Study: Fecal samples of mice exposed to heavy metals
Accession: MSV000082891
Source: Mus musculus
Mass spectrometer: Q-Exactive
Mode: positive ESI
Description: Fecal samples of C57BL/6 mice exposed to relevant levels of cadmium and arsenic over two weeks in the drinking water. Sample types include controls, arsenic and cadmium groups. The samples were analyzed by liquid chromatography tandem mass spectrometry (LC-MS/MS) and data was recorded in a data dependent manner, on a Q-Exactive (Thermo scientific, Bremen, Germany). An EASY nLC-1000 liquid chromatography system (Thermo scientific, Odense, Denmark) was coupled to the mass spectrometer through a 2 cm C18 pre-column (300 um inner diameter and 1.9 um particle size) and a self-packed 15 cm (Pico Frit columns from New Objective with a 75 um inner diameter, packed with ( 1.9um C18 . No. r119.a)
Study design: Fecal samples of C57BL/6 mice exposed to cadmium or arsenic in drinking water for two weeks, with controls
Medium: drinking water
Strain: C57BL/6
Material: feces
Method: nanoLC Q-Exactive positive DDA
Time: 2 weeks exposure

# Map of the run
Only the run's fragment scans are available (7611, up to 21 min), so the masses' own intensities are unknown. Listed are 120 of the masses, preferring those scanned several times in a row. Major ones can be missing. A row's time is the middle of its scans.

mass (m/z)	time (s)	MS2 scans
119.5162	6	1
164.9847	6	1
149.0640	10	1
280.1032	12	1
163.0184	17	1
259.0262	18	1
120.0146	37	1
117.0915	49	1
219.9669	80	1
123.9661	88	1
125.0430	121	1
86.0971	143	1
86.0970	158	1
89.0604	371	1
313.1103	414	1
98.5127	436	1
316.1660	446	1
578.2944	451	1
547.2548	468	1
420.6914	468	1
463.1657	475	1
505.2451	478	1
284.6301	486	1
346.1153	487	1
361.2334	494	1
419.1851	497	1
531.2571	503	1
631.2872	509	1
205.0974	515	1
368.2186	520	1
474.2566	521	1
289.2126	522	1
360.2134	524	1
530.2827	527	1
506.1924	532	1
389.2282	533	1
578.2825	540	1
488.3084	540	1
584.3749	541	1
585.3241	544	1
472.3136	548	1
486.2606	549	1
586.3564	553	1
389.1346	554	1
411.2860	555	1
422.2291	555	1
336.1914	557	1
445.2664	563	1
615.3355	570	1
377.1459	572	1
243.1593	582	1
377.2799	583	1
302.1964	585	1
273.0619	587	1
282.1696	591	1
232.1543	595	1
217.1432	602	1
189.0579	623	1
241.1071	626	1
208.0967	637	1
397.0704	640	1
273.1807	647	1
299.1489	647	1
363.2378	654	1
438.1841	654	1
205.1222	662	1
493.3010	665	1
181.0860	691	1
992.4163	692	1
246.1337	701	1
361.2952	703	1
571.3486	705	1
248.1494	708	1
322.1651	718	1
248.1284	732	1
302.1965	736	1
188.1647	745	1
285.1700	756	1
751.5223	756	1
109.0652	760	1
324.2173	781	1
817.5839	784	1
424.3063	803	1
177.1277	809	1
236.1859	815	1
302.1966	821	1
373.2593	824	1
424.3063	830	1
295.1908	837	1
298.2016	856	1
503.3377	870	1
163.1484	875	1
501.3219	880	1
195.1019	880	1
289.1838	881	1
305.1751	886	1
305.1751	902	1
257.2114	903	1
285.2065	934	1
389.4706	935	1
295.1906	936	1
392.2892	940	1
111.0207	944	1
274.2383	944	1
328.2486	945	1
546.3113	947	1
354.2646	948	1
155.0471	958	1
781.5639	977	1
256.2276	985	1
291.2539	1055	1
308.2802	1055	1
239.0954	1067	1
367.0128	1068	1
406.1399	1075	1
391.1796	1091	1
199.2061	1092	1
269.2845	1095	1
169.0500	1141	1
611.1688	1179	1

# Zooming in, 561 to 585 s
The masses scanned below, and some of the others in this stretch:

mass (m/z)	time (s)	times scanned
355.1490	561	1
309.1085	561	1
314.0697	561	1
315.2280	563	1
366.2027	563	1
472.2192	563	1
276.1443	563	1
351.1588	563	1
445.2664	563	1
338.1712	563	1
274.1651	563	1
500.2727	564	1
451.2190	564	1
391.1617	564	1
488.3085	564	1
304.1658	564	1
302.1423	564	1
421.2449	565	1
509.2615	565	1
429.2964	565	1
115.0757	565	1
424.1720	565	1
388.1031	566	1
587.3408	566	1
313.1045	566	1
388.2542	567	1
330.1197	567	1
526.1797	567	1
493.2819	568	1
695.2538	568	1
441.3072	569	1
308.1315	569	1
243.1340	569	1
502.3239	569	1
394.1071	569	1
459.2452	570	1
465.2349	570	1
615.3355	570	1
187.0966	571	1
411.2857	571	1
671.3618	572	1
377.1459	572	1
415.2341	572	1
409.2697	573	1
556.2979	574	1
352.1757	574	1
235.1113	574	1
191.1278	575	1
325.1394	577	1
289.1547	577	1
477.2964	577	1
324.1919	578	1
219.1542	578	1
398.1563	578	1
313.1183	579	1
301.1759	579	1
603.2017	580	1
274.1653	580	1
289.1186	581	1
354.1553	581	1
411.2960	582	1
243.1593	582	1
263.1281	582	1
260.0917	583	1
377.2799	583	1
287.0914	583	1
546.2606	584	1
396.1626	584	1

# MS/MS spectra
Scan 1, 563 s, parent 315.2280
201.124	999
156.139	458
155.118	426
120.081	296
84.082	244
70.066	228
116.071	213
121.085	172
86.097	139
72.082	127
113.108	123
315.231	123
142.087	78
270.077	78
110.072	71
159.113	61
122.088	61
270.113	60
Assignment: Ion formula probably C16H31N2O4+.
Fragment ions: 70.066 C4H8N+; 72.082 C4H10N+; 84.082 C5H10N+; 86.097 C5H12N+; 113.108 C6H13N2+; 116.071 C5H10NO2+ loss of C11H21NO2; 120.081 C8H10N+; 142.087 C7H12NO2+ loss of C9H19NO2; 155.118 C8H15N2O+ loss of C8H16O3; 156.139 C9H18NO+ loss of C7H13NO3; 159.113 C7H15N2O2+ loss of C9H16O2; 201.124 C9H17N2O3+ loss of C7H14O; 315.231 C16H31N2O4+ precursor

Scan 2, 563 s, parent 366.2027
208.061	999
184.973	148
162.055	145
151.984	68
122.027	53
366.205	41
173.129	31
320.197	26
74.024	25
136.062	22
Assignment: [M+H]+ of C18H27N3O5; a weak lead is Leu-Ser-Phe, CC(C)CC(N)C(=O)NC(CO)C(=O)NC(Cc1ccccc1)C(=O)O or something close to it.
Fragment ions: 162.055 C9H8NO2+; 208.061 C10H10NO4+ loss of C8H18N2O; 366.205 C18H28N3O5+ precursor

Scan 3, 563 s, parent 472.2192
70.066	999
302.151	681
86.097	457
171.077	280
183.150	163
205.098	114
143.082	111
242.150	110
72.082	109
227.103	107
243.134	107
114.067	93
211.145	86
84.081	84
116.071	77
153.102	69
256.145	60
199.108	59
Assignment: Likely formula C23H29N5O6 ([M+H]+, ion C23H30N5O6+).
Fragment ions: 70.066 C4H8N+; 72.082 C4H10N+; 84.081 C5H10N+; 86.097 C5H12N+; 114.067 C4H8N3O+; 116.071 C5H10NO2+; 143.082 C6H11N2O2+; 153.102 C8H13N2O+; 171.077 C7H11N2O3+; 183.150 C10H19N2O+; 199.108 C9H15N2O3+; 205.098 C11H13N2O2+; 211.145 C11H19N2O2+; 227.103 C10H15N2O4+; 242.150 C11H20N3O3+; 243.134 C11H19N2O4+; 256.145 C15H18N3O+; 302.151 C16H20N3O3+ loss of C7H10N2O3

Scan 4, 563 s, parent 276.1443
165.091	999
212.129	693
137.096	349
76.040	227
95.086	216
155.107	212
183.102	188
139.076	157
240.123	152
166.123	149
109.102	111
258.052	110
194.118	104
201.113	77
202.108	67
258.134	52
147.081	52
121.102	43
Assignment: Likely formula C12H21NO6 ([M+H]+, ion C12H22NO6+). Class: Carboxylic acids and derivatives.
Fragment ions: 76.040 C2H6NO2+; 95.086 C7H11+ loss of C5H11NO6; 109.102 C8H13+ loss of C4H9NO6; 121.102 C9H13+ loss of C3H9NO6; 137.096 C9H13O+ loss of C3H9NO5; 139.076 C8H11O2+ loss of C4H11NO4; 147.081 C10H11O+; 155.107 C9H15O2+ loss of C3H7NO4; 165.091 C10H13O2+; 166.123 C10H16NO+ loss of C2H6O5; 183.102 C10H15O3+ loss of C2H7NO3; 194.118 C11H16NO2+; 201.113 C10H17O4+ loss of C2H5NO2; 202.108 C9H16NO4+ loss of C3H6O2; 212.129 C11H18NO3+ loss of CH2O2 + H2O; 240.123 C12H18NO4+ loss of 2 H2O; 258.134 C12H20NO5+ loss of H2O

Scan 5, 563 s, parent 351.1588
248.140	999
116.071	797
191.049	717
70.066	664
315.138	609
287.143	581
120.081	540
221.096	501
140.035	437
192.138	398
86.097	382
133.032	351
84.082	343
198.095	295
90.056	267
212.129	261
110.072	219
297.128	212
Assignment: Ion formula probably C14H27N2O6S+.
Fragment ions: 70.066 C4H8N+; 84.082 C5H10N+; 86.097 C5H12N+; 90.056 C3H8NO2+; 116.071 C5H10NO2+; 120.081 C8H10N+; 133.032 C5H9O2S+; 140.035 C6H6NO3+; 192.138 C12H18NO+; 198.095 C10H16NOS+ loss of C4H11NO5; 212.129 C11H18NO3+ loss of C3H9NO3S; 221.096 C8H17N2O3S+ loss of C6H10O3; 287.143 C13H23N2O3S+ loss of CH2O2 + H2O; 297.128 C14H21N2O3S+ loss of 3 H2O; 315.138 C14H23N2O4S+ loss of 2 H2O

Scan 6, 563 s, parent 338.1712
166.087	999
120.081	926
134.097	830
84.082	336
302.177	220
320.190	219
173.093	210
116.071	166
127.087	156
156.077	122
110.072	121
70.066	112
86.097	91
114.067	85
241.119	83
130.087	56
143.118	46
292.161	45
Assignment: Likely formula C16H23N3O5 ([M+H]+, ion C16H24N3O5+).
Fragment ions: 70.066 C4H8N+; 84.082 C5H10N+; 86.097 C5H12N+; 110.072 C5H8N3+; 114.067 C4H8N3O+; 116.071 C5H10NO2+; 120.081 C8H10N+; 127.087 C6H11N2O+; 130.087 C6H12NO2+; 134.097 C9H12N+; 143.118 C7H15N2O+ loss of C9H9NO4; 156.077 C6H10N3O2+ loss of C10H14O3; 166.087 C9H12NO2+ loss of C7H12N2O3; 173.093 C7H13N2O3+ loss of C9H11NO2; 241.119 C11H17N2O4+ loss of C5H7NO

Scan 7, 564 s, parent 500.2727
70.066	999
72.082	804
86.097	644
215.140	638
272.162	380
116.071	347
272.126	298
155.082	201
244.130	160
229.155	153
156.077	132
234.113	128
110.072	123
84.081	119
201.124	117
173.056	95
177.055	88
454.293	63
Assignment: Ion formula probably C22H38N5O8+.
Fragment ions: 70.066 C4H8N+; 72.082 C4H10N+; 84.081 C5H10N+; 86.097 C5H12N+; 110.072 C5H8N3+; 116.071 C5H10NO2+; 155.082 C7H11N2O2+; 156.077 C6H10N3O2+; 173.056 C6H9N2O4+; 177.055 C10H9O3+; 201.124 C9H17N2O3+; 215.140 C10H19N2O3+; 229.155 C11H21N2O3+; 234.113 C13H16NO3+; 244.130 C10H18N3O4+; 272.126 C11H18N3O5+; 272.162 C12H22N3O4+

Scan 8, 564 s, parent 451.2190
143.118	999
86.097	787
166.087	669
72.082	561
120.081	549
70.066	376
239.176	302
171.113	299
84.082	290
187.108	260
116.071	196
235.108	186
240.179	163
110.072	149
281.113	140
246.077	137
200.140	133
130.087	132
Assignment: Likely formula C21H30N4O7 ([M+H]+, ion C21H31N4O7+).
Fragment ions: 70.066 C4H8N+; 72.082 C4H10N+; 84.082 C5H10N+; 86.097 C5H12N+; 110.072 C5H8N3+; 116.071 C5H10NO2+; 120.081 C8H10N+; 130.087 C6H12NO2+; 143.118 C7H15N2O+; 166.087 C9H12NO2+; 171.113 C8H15N2O2+; 187.108 C8H15N2O3+; 200.140 C9H18N3O2+; 235.108 C12H15N2O3+; 239.176 C13H23N2O2+; 246.077 C13H12NO4+

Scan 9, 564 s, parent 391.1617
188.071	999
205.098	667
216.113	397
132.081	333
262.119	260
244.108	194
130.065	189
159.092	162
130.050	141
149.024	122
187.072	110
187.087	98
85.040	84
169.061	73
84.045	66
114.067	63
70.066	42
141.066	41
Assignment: Likely formula C18H22N4O6 ([M+H]+, ion C18H23N4O6+).
Fragment ions: 70.066 C4H8N+; 84.045 C4H6NO+; 85.040 C3H5N2O+; 114.067 C4H8N3O+; 130.050 C5H8NO3+; 130.065 C9H8N+; 132.081 C9H10N+; 141.066 C6H9N2O2+; 149.024 C8H5O3+; 159.092 C10H11N2+; 169.061 C7H9N2O3+; 187.072 C7H11N2O4+; 187.087 C11H11N2O+; 188.071 C11H10NO2+; 205.098 C11H13N2O2+ loss of C7H10N2O4; 216.113 C12H14N3O+ loss of C6H9NO5; 244.108 C13H14N3O2+ loss of C5H9NO4; 262.119 C13H16N3O3+ loss of C5H7NO3
Ranked candidates for C18H22N4O6 [M+H]+: NC(CCC(=O)NCC(=O)NC(Cc1c[nH]c2ccccc12)C(=O)O)C(=O)O (in silico) (0.09); NC(CCC(=O)O)C(=O)NCC(=O)NC(Cc1c[nH]c2ccccc12)C(=O)O (0.06); NCC(=O)NC(Cc1c[nH]c2ccccc12)C(=O)NC(CCC(=O)O)C(=O)O (0.04); NCC(=O)NC(CCC(=O)O)C(=O)NC(Cc1c[nH]c2ccccc12)C(=O)O (0.03); something else (0.78)

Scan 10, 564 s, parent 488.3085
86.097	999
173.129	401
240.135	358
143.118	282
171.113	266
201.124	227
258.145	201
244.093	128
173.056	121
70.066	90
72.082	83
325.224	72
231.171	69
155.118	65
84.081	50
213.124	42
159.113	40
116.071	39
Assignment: Likely formula C22H41N5O7 ([M+H]+, ion C22H42N5O7+).
Fragment ions: 70.066 C4H8N+; 72.082 C4H10N+; 84.081 C5H10N+; 86.097 C5H12N+; 143.118 C7H15N2O+; 155.118 C8H15N2O+; 171.113 C8H15N2O2+; 173.056 C6H9N2O4+; 173.129 C8H17N2O2+; 201.124 C9H17N2O3+; 213.124 C10H17N2O3+; 231.171 C11H23N2O3+; 240.135 C11H18N3O3+; 244.093 C9H14N3O5+; 258.145 C11H20N3O4+

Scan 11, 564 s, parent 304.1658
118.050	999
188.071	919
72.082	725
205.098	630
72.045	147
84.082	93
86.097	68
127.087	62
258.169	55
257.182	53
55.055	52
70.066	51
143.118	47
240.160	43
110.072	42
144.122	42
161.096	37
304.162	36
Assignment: Likely Val-trp, CC(C)C(N)C(=O)NC(Cc1c[nH]c2ccccc12)C(=O)O or a close isomer (C16H21N3O3, [M+H]+). Class: Carboxylic acids and derivatives.
Fragment ions: 55.055 C4H7+; 70.066 C4H8N+; 72.045 C3H6NO+; 72.082 C4H10N+; 84.082 C5H10N+; 86.097 C5H12N+; 110.072 C5H8N3+ loss of C11H14O3; 118.050 C4H8NO3+ loss of C12H14N2; 127.087 C6H11N2O+ loss of C10H11NO2; 143.118 C7H15N2O+ loss of C9H7NO2; 188.071 C11H10NO2+ loss of C5H12N2O; 205.098 C11H13N2O2+ loss of C5H9NO

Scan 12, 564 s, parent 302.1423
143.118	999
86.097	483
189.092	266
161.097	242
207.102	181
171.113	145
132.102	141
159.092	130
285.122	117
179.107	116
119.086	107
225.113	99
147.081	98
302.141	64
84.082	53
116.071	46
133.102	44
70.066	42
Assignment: Fragments with one fitting formula: 159.092 C10H11N2+, 119.086 C9H11+, 86.097 C5H12N+, 84.082 C5H10N+.

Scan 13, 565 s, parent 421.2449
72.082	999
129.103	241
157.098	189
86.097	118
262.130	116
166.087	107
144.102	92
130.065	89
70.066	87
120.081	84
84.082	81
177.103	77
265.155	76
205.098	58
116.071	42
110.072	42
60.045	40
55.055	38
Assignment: Likely formula C21H32N4O5 ([M+H]+, ion C21H33N4O5+). Class: Polypeptides.
Fragment ions: 70.066 C4H8N+; 72.082 C4H10N+; 84.082 C5H10N+; 86.097 C5H12N+; 110.072 C5H8N3+; 116.071 C5H10NO2+; 120.081 C8H10N+; 129.103 C6H13N2O+; 130.065 C9H8N+; 144.102 C7H14NO2+; 157.098 C7H13N2O2+; 166.087 C9H12NO2+; 177.103 C10H13N2O+; 205.098 C11H13N2O2+; 265.155 C14H21N2O3+ loss of C7H12N2O2

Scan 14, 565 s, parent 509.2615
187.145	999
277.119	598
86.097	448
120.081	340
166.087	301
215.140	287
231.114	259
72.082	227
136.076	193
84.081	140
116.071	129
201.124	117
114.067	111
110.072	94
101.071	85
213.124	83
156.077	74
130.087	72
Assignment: Likely formula C24H36N4O8 ([M+H]+, ion C24H37N4O8+).
Fragment ions: 72.082 C4H10N+; 84.081 C5H10N+; 86.097 C5H12N+; 101.071 C4H9N2O+; 110.072 C5H8N3+; 114.067 C4H8N3O+; 116.071 C5H10NO2+; 120.081 C8H10N+; 130.087 C6H12NO2+; 136.076 C8H10NO+; 156.077 C6H10N3O2+; 166.087 C9H12NO2+; 187.145 C9H19N2O2+; 201.124 C9H17N2O3+; 213.124 C10H17N2O3+; 215.140 C10H19N2O3+; 231.114 C13H15N2O2+; 277.119 C14H17N2O4+

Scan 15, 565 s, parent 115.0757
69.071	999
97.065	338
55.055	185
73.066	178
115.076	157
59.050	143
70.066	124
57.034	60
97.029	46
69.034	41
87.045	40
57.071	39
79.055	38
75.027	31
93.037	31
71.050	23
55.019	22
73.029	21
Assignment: Neutral losses: H2O to 97.065, C2H2O to 73.066, CH2O2 to 69.071, C2H4O2 to 55.055. Fragments with one fitting formula: 97.065 C6H9O+, 73.066 C4H9O+, 70.066 C4H8N+, 69.071 C5H9+, 59.050 C3H7O+, 57.034 C3H5O+, 55.055 C4H7+.

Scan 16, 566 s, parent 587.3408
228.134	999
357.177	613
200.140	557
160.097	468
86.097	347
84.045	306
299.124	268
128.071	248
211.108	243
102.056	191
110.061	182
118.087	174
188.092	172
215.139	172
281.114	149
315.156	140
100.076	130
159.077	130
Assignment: Likely formula C26H46N6O9 ([M+H]+, ion C26H47N6O9+).
Fragment ions: 84.045 C4H6NO+; 86.097 C5H12N+; 100.076 C5H10NO+; 102.056 C4H8NO2+; 110.061 C6H8NO+; 118.087 C5H12NO2+; 128.071 C6H10NO2+; 159.077 C6H11N2O3+; 160.097 C7H14NO3+; 188.092 C8H14NO4+; 200.140 C9H18N3O2+; 211.108 C10H15N2O3+; 215.139 C10H19N2O3+; 228.134 C10H18N3O3+; 281.114 C13H17N2O5+; 299.124 C13H19N2O6+; 315.156 C14H23N2O6+; 357.177 C15H25N4O6+

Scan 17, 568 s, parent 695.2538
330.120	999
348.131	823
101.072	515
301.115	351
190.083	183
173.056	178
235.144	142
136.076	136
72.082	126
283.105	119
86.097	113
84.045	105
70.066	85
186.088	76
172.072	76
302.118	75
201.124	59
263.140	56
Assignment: Possibly a dimer of the ion at 348.131. Formula candidates: C27H44N4O15P+, score 0.09. Fragments with one fitting formula: 173.056 C6H9N2O4+, 172.072 C6H10N3O3+, 101.072 C4H9N2O+, 86.097 C5H12N+, 84.045 C4H6NO+, 72.082 C4H10N+, 70.066 C4H8N+.

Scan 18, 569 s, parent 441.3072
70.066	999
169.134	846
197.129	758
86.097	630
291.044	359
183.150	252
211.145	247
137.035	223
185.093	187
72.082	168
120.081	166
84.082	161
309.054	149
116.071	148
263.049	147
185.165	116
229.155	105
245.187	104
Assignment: Likely formula C22H40N4O5 ([M+H]+, ion C22H41N4O5+).
Fragment ions: 70.066 C4H8N+; 72.082 C4H10N+; 84.082 C5H10N+; 86.097 C5H12N+; 116.071 C5H10NO2+; 120.081 C8H10N+; 137.035 C6H5N2O2+; 169.134 C9H17N2O+; 183.150 C10H19N2O+; 185.093 C8H13N2O3+; 185.165 C10H21N2O+; 197.129 C10H17N2O2+; 211.145 C11H19N2O2+; 229.155 C11H21N2O3+; 245.187 C12H25N2O3+ loss of C10H16N2O2

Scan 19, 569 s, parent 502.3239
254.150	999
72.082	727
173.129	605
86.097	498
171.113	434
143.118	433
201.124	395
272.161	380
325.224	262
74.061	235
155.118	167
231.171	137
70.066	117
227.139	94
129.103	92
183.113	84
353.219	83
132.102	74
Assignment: Likely formula C23H43N5O7 ([M+H]+, ion C23H44N5O7+). Class: Polypeptides.
Fragment ions: 70.066 C4H8N+; 72.082 C4H10N+; 74.061 C3H8NO+; 86.097 C5H12N+; 129.103 C6H13N2O+; 132.102 C6H14NO2+; 143.118 C7H15N2O+; 155.118 C8H15N2O+; 171.113 C8H15N2O2+; 173.129 C8H17N2O2+; 183.113 C9H15N2O2+; 201.124 C9H17N2O3+; 227.139 C11H19N2O3+; 231.171 C11H23N2O3+; 254.150 C12H20N3O3+; 272.161 C12H22N3O4+; 353.219 C17H29N4O4+ loss of C6H15NO3

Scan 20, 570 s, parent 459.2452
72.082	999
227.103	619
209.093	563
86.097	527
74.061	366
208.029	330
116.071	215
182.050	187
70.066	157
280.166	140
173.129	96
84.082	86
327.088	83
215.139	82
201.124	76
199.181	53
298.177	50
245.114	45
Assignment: Likely formula C20H34N4O8 ([M+H]+, ion C20H35N4O8+).
Fragment ions: 70.066 C4H8N+; 72.082 C4H10N+; 74.061 C3H8NO+; 84.082 C5H10N+; 86.097 C5H12N+; 116.071 C5H10NO2+; 173.129 C8H17N2O2+; 199.181 C11H23N2O+; 201.124 C9H17N2O3+; 209.093 C10H13N2O3+; 215.139 C10H19N2O3+; 227.103 C10H15N2O4+; 245.114 C10H17N2O5+; 280.166 C14H22N3O3+ loss of C6H13NO5; 298.177 C14H24N3O4+ loss of C6H11NO4
Ranked candidates for C20H34N4O8 [M+H]+: CC(=O)NC(C(=O)NC(C(=O)NC(C(=O)N1CCCC1C(=O)O)C(C)C)C(C)O)C(C)O (in silico) (0.18); something else (0.82)

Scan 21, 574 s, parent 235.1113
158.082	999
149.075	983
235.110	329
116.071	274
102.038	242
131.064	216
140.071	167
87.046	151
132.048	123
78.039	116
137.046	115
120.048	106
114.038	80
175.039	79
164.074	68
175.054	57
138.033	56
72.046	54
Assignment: Likely formula C9H18N2O3S ([M+H]+, ion C9H19N2O3S+).
Fragment ions: 102.038 C4H8NS+ loss of C5H11NO3; 114.038 C5H8NS+ loss of C4H11NO3; 116.071 C5H10NO2+ loss of C4H9NOS; 120.048 C4H10NOS+ loss of C5H9NO2; 131.064 C5H11N2S+ loss of C4H8O3; 132.048 C5H10NOS+ loss of C4H9NO2; 140.071 C7H10NO2+; 149.075 C5H13N2OS+ loss of C4H6O2; 158.082 C7H12NO3+ loss of C2H7NS; 164.074 C6H14NO2S+ loss of C3H5NO; 175.054 C6H11N2O2S+ loss of C3H8O; 235.110 C9H19N2O3S+ precursor
Ranked candidates for C9H18N2O3S [M+H]+: CC(O)CC(=O)NCCC(=O)NCCS (in silico) (0.13); something else (0.87)

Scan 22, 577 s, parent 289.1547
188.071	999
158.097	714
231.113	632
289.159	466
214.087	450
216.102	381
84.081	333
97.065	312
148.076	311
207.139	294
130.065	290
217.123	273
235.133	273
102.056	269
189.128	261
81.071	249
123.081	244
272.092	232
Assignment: Likely CC(=O)CC(C)NC(Cc1c[nH]c2ccccc12)C(=O)O or a close isomer (C16H20N2O3, [M+H]+). Class: Carboxylic acids and derivatives.
Fragment ions: 81.071 C6H9+; 84.081 C5H10N+; 97.065 C6H9O+ loss of C10H12N2O2; 102.056 C4H8NO2+ loss of C12H13NO; 123.081 C8H11O+ loss of C8H10N2O2; 130.065 C9H8N+ loss of C7H13NO3; 148.076 C9H10NO+ loss of C7H11NO2; 158.097 C11H12N+ loss of C5H9NO3; 188.071 C11H10NO2+ loss of C5H11NO; 189.128 C13H17O+ loss of C3H4N2O2; 207.139 C13H19O2+ loss of C3H2N2O; 214.087 C13H12NO2+ loss of C3H9NO; 216.102 C13H14NO2+ loss of C3H7NO; 217.123 C14H17O2+ loss of C2H4N2O; 231.113 C13H15N2O2+ loss of C3H6O; 235.133 C14H19O3+ loss of C2H2N2; 289.159 C16H21N2O3+ precursor

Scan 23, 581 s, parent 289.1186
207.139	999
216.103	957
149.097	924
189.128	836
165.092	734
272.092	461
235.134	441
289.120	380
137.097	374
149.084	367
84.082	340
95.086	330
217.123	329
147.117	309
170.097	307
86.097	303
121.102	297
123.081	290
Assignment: Ion formula probably C15H17N2O4+.
Fragment ions: 84.082 C5H10N+; 86.097 C5H12N+; 95.086 C7H11+ loss of C8H6N2O4; 121.102 C9H13+ loss of C6H4N2O4; 123.081 C8H11O+ loss of C7H6N2O3; 137.097 C9H13O+ loss of C6H4N2O3; 147.117 C11H15+ loss of C4H2N2O4; 149.084 C9H11NO+•; 149.097 C10H13O+ loss of C5H4N2O3; 165.092 C10H13O2+ loss of C5H4N2O2; 170.097 C12H12N+ loss of C3H5NO4; 189.128 C13H17O+ loss of C2N2O3; 216.103 C13H14NO2+ loss of C2H3NO2; 217.123 C14H17O2+ loss of CN2O2; 272.092 C15H14NO4+ loss of NH3; 289.120 C15H17N2O4+ precursor

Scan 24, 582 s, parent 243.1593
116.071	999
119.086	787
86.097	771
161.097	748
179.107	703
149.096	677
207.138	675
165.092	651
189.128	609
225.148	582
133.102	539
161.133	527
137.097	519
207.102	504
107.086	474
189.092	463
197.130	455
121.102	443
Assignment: Neutral losses: 2 H2O to 207.138, 3 H2O to 189.128. Fragments with one fitting formula: 121.102 C9H13+, 107.086 C8H11+, 86.097 C5H12N+.

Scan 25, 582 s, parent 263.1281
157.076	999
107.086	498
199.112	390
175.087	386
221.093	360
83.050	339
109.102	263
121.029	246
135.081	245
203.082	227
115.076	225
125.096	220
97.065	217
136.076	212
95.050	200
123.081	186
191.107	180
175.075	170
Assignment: Likely formula C15H18O4 ([M+H]+, ion C15H19O4+).
Fragment ions: 83.050 C5H7O+ loss of C10H12O3; 95.050 C6H7O+ loss of C9H12O3; 97.065 C6H9O+ loss of C9H10O3; 107.086 C8H11+ loss of C7H8O4; 109.102 C8H13+ loss of C7H6O4; 115.076 C6H11O2+ loss of C9H8O2; 121.029 C7H5O2+ loss of C8H14O2; 123.081 C8H11O+ loss of C7H8O3; 125.096 C8H13O+ loss of C7H6O3; 135.081 C9H11O+ loss of C6H8O3; 175.075 C11H11O2+ loss of C4H8O2; 191.107 C12H15O2+ loss of C3H4O2; 199.112 C14H15O+ loss of CH2O2 + H2O

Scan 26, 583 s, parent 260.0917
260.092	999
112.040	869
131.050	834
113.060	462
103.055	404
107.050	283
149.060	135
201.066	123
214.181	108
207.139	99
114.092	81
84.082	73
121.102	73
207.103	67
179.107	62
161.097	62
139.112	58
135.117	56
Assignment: The ion is C14H14NO4+. This scan alone may not settle the call.
Fragment ions: 103.055 C8H7+ loss of C6H7NO4; 107.050 C7H7O+ loss of C7H7NO3; 112.040 C5H6NO2+ loss of C9H8O2; 113.060 C6H9O2+ loss of C8H5NO2; 131.050 C9H7O+ loss of C5H7NO3; 149.060 C9H9O2+ loss of C5H5NO2; 161.097 C11H13O+ loss of C3HNO3; 260.092 C14H14NO4+ precursor

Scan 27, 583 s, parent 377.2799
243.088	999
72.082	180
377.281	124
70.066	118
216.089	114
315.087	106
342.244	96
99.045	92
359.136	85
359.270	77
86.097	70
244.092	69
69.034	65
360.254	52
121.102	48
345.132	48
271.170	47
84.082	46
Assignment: Ion formula probably C22H37N2O3+.

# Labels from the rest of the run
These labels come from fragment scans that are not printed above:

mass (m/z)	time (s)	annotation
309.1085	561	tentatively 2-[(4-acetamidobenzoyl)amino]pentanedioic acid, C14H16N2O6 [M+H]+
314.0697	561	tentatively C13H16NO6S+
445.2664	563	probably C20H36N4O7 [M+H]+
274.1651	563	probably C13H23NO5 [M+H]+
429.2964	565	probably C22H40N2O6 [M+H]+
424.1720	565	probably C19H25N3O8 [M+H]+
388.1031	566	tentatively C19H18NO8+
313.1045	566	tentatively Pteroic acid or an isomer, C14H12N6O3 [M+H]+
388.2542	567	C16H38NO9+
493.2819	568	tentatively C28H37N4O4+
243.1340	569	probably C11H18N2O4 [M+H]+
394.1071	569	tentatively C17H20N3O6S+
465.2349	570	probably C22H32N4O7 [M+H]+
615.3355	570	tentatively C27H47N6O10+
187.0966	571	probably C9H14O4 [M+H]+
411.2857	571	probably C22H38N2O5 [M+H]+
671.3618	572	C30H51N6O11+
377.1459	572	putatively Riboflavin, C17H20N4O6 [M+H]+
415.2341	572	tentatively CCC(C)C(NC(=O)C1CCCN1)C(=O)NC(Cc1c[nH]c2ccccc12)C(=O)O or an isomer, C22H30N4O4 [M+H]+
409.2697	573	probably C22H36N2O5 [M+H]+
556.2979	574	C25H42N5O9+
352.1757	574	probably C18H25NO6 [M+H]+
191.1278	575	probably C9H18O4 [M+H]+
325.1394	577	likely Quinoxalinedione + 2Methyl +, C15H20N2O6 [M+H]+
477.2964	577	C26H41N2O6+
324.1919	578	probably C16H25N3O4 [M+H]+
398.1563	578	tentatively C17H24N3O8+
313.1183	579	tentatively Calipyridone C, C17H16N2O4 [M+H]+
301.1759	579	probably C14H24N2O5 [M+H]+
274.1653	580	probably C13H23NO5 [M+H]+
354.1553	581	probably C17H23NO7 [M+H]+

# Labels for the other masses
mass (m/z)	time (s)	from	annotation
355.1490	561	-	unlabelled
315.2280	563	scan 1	tentatively C16H31N2O4+
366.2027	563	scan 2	tentatively Leu-Ser-Phe or an isomer, C18H27N3O5 [M+H]+
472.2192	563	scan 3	probably C23H29N5O6 [M+H]+
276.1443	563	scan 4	probably C12H21NO6 [M+H]+
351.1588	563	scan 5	tentatively C14H27N2O6S+
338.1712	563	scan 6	probably C16H23N3O5 [M+H]+
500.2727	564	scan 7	tentatively C22H38N5O8+
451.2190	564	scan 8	probably C21H30N4O7 [M+H]+
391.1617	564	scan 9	probably C18H22N4O6 [M+H]+
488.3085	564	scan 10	probably C22H41N5O7 [M+H]+
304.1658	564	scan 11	likely Val-trp or an isomer, C16H21N3O3 [M+H]+
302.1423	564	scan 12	unlabelled
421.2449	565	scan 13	probably C21H32N4O5 [M+H]+
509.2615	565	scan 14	probably C24H36N4O8 [M+H]+
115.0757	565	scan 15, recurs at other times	unlabelled (perhaps background, or a peak's tail)
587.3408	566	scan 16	probably C26H46N6O9 [M+H]+
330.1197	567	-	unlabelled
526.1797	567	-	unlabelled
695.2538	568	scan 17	unlabelled
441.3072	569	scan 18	probably C22H40N4O5 [M+H]+
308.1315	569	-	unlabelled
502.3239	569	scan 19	probably C23H43N5O7 [M+H]+
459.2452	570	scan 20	probably C20H34N4O8 [M+H]+
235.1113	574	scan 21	probably C9H18N2O3S [M+H]+
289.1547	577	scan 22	likely CC(=O)CC(C)NC(Cc1c[nH]c2ccccc12)C(=O)O or an isomer, C16H20N2O3 [M+H]+
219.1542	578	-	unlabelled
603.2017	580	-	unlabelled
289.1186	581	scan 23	tentatively C15H17N2O4+
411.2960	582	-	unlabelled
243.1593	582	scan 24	unlabelled
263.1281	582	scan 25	probably C15H18O4 [M+H]+
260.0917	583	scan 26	probably C14H14NO4+
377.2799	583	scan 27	tentatively C22H37N2O3+
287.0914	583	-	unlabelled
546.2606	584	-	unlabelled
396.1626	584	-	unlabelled